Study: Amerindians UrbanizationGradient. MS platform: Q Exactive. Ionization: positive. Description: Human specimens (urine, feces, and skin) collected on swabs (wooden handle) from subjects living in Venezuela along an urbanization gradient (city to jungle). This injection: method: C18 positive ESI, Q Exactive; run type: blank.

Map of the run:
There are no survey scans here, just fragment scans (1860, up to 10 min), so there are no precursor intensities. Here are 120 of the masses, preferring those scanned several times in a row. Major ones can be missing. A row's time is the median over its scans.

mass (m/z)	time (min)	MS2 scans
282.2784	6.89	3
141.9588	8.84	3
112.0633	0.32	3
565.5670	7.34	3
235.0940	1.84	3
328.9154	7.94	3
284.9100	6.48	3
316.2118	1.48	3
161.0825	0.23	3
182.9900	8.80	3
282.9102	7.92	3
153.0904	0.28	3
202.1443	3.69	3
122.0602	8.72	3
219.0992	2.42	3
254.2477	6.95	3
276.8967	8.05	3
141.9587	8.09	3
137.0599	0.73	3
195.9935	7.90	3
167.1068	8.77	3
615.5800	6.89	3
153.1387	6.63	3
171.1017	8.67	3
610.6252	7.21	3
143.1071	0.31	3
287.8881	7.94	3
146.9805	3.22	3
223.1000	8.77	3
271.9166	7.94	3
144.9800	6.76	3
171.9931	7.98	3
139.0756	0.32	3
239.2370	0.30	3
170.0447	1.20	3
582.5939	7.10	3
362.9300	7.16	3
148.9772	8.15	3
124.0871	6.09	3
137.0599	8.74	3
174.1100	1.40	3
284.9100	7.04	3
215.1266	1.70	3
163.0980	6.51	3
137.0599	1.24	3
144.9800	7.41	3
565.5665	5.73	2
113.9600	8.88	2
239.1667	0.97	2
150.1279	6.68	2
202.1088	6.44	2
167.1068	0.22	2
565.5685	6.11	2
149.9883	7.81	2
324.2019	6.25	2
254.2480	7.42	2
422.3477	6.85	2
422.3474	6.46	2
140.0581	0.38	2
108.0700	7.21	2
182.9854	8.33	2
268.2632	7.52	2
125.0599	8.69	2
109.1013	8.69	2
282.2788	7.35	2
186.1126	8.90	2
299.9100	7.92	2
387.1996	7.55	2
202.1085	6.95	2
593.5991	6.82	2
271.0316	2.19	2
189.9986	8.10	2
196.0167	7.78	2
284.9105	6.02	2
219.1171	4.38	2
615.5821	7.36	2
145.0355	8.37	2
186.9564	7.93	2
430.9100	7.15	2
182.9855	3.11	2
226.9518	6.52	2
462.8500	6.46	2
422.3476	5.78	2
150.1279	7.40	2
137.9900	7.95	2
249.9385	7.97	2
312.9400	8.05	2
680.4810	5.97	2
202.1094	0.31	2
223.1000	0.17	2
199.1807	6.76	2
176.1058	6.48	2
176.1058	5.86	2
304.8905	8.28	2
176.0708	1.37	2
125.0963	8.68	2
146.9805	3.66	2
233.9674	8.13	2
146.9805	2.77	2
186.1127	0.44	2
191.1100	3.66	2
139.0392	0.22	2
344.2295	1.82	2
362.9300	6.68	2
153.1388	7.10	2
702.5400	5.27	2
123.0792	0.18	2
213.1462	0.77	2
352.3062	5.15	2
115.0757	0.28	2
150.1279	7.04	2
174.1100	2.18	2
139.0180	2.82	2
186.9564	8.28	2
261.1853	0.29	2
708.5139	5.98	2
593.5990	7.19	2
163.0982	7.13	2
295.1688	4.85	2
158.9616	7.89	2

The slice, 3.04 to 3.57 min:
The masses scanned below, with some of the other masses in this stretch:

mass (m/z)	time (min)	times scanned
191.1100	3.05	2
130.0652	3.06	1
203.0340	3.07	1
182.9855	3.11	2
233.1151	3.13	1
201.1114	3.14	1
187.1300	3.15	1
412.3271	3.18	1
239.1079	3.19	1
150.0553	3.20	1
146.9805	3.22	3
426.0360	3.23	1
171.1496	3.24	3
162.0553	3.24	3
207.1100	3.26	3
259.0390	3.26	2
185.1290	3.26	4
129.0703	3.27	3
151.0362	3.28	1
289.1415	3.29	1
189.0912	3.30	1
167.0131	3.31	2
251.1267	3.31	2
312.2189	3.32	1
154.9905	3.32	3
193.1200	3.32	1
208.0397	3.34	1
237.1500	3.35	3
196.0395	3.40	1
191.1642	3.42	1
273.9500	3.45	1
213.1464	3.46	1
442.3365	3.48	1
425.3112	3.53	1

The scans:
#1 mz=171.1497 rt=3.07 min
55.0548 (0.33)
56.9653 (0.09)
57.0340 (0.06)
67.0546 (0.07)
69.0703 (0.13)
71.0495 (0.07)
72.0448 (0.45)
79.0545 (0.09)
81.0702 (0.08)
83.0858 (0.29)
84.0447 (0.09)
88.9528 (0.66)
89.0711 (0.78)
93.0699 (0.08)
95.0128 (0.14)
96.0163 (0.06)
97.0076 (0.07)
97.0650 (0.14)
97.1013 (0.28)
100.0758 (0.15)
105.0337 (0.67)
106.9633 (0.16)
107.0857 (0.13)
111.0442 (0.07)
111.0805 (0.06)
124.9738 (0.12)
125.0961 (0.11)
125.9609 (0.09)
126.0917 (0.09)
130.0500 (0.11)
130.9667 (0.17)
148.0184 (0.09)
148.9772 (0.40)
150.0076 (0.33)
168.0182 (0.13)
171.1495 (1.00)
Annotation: Ion formula probably C9H19N2O+. A better scan would help confirm this.

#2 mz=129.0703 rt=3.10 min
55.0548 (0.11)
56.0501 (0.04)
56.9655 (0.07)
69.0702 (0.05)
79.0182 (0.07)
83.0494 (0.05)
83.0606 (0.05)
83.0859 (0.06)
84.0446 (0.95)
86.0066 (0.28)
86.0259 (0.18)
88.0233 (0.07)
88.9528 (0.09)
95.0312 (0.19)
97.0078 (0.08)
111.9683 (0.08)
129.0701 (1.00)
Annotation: Ion formula probably C10H9+. Some main peaks are unassigned, so the spectrum may be mixed.

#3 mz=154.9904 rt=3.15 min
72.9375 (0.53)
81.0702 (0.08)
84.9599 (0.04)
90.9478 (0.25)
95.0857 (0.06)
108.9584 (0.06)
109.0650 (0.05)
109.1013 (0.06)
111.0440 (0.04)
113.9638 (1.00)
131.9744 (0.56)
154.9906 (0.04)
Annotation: Likely inorganic or metal-containing ion. Estimated probability 0.80.

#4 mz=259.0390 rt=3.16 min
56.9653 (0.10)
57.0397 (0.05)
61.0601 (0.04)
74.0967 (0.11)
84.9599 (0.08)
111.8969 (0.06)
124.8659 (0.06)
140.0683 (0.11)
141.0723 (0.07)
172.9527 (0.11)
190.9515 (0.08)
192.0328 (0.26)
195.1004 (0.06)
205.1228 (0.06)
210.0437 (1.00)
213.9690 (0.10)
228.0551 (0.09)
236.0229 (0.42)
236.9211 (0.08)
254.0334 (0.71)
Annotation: Likely metal adduct ion. Estimated probability 0.66.

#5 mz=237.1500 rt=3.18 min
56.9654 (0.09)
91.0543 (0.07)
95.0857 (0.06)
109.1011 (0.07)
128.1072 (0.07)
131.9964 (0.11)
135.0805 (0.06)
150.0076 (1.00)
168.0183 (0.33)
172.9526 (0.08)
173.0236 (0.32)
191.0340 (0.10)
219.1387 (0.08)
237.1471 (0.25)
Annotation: Ion formula probably C14H21O3+. A better scan would help confirm this. Some main peaks are unassigned, so the spectrum may be mixed.

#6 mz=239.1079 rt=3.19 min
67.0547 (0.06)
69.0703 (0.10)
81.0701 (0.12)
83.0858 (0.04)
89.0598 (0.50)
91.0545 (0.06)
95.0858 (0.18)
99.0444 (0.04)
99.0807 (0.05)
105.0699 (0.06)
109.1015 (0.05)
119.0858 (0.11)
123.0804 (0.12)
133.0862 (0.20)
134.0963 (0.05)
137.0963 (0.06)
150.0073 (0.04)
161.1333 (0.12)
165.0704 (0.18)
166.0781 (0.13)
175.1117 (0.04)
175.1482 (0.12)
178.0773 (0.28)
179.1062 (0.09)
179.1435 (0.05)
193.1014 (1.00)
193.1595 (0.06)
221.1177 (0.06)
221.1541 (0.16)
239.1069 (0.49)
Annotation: Likely formula C16H14O2 ([M+H]+, ion C16H15O2+). Estimated probability 0.75.
Annotated peaks: 239.1069 precursor; 193.1014 C15H13+; 178.0773 C14H10+•; 166.0781 C13H10+•; 165.0704 C13H9+; 123.0804 C8H11O+; 119.0858 C9H11+; 105.0699 C8H9+; 99.0444 C5H7O2+; 91.0545 C7H7+; 81.0701 C6H9+; 69.0703 C5H9+; 67.0547 C5H7+
Structure candidates, most likely first: Cicloprofen, CC(C(=O)O)c1ccc2c(c1)Cc1ccccc1-2 as [M+H]+ (0.13); 2-[4-[hydroxy(phenyl)methyl]phenyl]propanoic acid, CC(C(=O)O)c1ccc(C(O)c2ccccc2)cc1 as [M+H-H2O]+ (0.05); not listed (0.82)

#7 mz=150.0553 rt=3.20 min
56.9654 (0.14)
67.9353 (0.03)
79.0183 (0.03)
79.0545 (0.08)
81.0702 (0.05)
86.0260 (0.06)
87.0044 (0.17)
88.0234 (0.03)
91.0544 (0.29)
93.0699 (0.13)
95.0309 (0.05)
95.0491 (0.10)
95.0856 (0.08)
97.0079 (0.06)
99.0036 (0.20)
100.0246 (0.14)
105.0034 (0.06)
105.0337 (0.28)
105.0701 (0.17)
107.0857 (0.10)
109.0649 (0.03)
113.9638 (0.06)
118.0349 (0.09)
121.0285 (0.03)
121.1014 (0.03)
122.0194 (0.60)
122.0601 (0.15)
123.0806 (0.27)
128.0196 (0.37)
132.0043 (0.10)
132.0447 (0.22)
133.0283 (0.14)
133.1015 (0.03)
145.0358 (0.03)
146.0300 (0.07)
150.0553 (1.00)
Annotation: Composition C8H8NO2+; not identified further.

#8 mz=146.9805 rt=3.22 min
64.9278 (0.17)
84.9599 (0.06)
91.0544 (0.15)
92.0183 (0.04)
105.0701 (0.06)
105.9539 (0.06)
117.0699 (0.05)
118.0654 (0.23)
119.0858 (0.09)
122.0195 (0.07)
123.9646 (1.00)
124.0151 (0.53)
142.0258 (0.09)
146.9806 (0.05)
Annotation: No confident formula. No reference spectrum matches.

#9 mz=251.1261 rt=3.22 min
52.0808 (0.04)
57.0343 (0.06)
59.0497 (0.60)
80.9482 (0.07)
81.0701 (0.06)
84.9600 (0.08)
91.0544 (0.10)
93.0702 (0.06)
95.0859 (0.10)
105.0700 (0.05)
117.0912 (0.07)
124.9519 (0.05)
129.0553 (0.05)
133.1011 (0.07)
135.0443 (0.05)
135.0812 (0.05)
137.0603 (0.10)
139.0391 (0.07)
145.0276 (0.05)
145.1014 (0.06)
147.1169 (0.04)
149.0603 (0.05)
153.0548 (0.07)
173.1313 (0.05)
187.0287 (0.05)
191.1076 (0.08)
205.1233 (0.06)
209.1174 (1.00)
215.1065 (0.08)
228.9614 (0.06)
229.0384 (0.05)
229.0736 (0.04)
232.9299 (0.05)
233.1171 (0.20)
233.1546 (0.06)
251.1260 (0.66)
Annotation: Fragments with one fitting formula: 153.0548 C8H9O3+, 145.1014 C11H13+, 139.0391 C7H7O3+, 133.1011 C10H13+, 117.0912 C6H13O2+, 95.0859 C7H11+, 93.0702 C7H9+, 91.0544 C7H7+, 81.0701 C6H9+, 59.0497 C3H7O+. No confident formula. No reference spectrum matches.

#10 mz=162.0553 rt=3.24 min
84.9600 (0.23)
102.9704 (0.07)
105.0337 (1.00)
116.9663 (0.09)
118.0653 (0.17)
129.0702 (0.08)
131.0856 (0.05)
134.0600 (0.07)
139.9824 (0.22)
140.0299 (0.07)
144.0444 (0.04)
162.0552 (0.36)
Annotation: Ion formula probably C9H8NO2+. Estimated probability 0.90.
Annotated peaks: 162.0552 precursor; 144.0444 C9H6NO+; 134.0600 C8H8NO+; 118.0653 C8H8N+; 105.0337 C7H5O+

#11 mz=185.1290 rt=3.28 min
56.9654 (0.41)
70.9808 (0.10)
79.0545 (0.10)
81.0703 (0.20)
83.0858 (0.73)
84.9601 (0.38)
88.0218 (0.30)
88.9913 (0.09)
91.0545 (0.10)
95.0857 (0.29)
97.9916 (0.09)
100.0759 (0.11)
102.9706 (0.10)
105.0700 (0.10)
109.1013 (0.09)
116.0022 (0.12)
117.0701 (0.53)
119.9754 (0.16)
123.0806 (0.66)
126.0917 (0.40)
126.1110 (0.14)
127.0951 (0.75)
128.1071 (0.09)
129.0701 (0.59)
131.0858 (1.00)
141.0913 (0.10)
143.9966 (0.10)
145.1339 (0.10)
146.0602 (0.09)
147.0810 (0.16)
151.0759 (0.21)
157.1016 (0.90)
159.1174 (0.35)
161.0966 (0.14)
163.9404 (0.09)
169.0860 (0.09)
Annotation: Composition C9H17N2O2+; not identified further. A better scan would help confirm this. Some main peaks are unassigned, so the spectrum may be mixed.

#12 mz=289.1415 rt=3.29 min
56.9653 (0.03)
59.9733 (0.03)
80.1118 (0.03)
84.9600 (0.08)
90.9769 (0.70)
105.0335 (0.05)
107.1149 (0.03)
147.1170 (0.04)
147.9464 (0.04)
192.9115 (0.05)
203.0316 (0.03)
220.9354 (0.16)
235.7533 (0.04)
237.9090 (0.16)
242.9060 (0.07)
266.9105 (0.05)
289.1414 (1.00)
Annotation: Ion formula probably C15H22NaO4+. Another ion of the same compound would help confirm this. Some main peaks are unassigned, so the spectrum may be mixed.

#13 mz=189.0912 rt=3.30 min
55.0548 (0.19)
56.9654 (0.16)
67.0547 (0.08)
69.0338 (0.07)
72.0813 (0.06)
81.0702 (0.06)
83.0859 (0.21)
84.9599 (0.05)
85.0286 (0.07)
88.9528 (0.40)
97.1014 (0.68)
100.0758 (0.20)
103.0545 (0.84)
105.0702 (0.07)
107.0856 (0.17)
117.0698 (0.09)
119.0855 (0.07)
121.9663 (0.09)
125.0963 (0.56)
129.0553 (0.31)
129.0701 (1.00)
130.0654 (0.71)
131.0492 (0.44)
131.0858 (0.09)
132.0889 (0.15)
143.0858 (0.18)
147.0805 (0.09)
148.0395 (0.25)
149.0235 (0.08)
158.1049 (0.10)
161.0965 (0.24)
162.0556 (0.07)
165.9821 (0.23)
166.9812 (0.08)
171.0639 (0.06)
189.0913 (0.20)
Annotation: Composition C12H13O2+; not identified further. A better scan would help confirm this.

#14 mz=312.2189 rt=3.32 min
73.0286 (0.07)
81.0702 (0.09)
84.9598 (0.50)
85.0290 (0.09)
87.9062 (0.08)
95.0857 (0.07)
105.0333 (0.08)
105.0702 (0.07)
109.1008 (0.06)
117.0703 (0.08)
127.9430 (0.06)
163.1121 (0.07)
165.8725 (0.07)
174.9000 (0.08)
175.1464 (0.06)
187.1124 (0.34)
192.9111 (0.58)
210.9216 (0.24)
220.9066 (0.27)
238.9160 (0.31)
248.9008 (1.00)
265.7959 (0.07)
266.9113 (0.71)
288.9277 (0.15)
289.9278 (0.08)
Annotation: Fragments with one fitting formula: 163.1121 C11H15O+, 109.1008 C8H13+, 105.0702 C8H9+, 95.0857 C7H11+, 85.0290 C4H5O2+, 81.0702 C6H9+, 73.0286 C3H5O2+. No confident formula. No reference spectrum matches.

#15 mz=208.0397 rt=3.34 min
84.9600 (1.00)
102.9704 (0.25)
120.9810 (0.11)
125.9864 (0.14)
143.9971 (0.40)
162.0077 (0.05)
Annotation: Likely calcium adduct ion: CaC7H10N3O2+. Estimated probability 0.80.

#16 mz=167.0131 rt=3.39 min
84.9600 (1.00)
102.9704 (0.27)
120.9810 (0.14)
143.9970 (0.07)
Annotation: Likely inorganic or metal-containing ion. Estimated probability 0.80.

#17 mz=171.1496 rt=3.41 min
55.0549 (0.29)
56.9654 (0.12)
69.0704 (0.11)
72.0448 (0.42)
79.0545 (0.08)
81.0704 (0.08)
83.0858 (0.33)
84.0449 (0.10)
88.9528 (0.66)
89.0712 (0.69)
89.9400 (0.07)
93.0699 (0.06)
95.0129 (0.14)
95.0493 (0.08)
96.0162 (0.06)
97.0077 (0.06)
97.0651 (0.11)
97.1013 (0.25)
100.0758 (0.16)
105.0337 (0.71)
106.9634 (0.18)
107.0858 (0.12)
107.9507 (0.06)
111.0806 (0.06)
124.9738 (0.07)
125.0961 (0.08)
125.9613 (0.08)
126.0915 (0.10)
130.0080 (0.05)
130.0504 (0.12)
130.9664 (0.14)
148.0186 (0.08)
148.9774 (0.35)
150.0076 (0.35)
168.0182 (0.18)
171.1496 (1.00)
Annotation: Ion formula probably C9H19N2O+. A better scan would help confirm this.

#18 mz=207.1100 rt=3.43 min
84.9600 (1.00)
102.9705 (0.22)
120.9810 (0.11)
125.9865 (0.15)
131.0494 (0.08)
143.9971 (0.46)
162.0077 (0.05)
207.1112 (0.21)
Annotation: Ion formula probably C9H16N2NaO2+. Another ion of the same compound would help confirm this. Some main peaks are unassigned, so the spectrum may be mixed.

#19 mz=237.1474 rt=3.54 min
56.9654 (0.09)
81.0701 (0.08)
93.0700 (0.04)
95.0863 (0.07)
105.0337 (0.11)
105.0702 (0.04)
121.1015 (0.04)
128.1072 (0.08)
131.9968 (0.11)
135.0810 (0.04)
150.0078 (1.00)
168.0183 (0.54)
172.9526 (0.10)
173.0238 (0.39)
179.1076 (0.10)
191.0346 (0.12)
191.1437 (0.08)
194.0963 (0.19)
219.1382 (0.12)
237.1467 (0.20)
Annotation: Ion formula probably C12H22NaO3+. This spectrum alone may not be enough to confirm it. Some main peaks are unassigned, so the spectrum may be mixed.

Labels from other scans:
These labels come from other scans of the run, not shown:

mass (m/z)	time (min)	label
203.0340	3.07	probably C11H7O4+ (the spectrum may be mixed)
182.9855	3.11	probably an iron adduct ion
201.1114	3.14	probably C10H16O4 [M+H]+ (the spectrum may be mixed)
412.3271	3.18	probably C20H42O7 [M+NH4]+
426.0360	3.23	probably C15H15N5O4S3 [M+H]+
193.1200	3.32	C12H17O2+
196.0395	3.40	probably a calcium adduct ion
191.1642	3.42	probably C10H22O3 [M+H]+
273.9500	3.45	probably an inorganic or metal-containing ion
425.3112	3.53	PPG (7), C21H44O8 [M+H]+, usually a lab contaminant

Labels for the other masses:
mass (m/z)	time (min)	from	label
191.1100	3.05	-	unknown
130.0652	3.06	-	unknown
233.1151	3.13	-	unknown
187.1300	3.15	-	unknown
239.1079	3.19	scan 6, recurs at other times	probably C16H14O2 [M+H]+ (perhaps background, or a peak's tail)
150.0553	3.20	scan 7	probably C8H8NO2+
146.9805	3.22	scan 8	unknown
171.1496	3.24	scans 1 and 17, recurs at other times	tentatively C9H19N2O+ (perhaps background, or a peak's tail)
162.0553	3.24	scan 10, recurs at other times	tentatively C9H8NO2+ (perhaps background, or a peak's tail)
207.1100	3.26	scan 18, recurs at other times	tentatively C9H16N2NaO2+ (the spectrum may be mixed) (perhaps background, or a peak's tail)
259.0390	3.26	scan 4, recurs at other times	probably a metal adduct ion (perhaps background, or a peak's tail)
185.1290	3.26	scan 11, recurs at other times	probably C9H17N2O2+ (the spectrum may be mixed) (perhaps background, or a peak's tail)
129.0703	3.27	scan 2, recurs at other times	tentatively C10H9+ (the spectrum may be mixed) (perhaps background, or a peak's tail)
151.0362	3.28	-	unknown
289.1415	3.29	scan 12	tentatively C15H22NaO4+ (the spectrum may be mixed)
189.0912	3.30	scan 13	probably C12H13O2+
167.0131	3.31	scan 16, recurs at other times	probably an inorganic or metal-containing ion (perhaps background, or a peak's tail)
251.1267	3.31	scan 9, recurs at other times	unknown (perhaps background, or a peak's tail)
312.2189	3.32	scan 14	unknown
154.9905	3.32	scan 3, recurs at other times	probably an inorganic or metal-containing ion (perhaps background, or a peak's tail)
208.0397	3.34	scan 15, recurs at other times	probably a calcium adduct ion (perhaps background, or a peak's tail)
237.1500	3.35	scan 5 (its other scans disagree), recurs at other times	tentatively C14H21O3+ (the spectrum may be mixed) (perhaps background, or a peak's tail)
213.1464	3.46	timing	probably [M+Na]+ of the molecule that gives 191.1642 (C10H22O3)
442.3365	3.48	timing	probably [M+NH4]+ of the molecule that gives 425.3112 (PPG (7)), usually a lab contaminant

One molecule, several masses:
- At 3.42 min, 2 masses probably come from one molecule, C10H22O3: 191.1642 [M+H]+ and 213.1464 [M+Na]+.
- At 3.53 min, 2 masses probably come from one molecule, PPG (7) (C21H44O8), usually a lab contaminant: 425.3112 [M+H]+ and 442.3365 [M+NH4]+.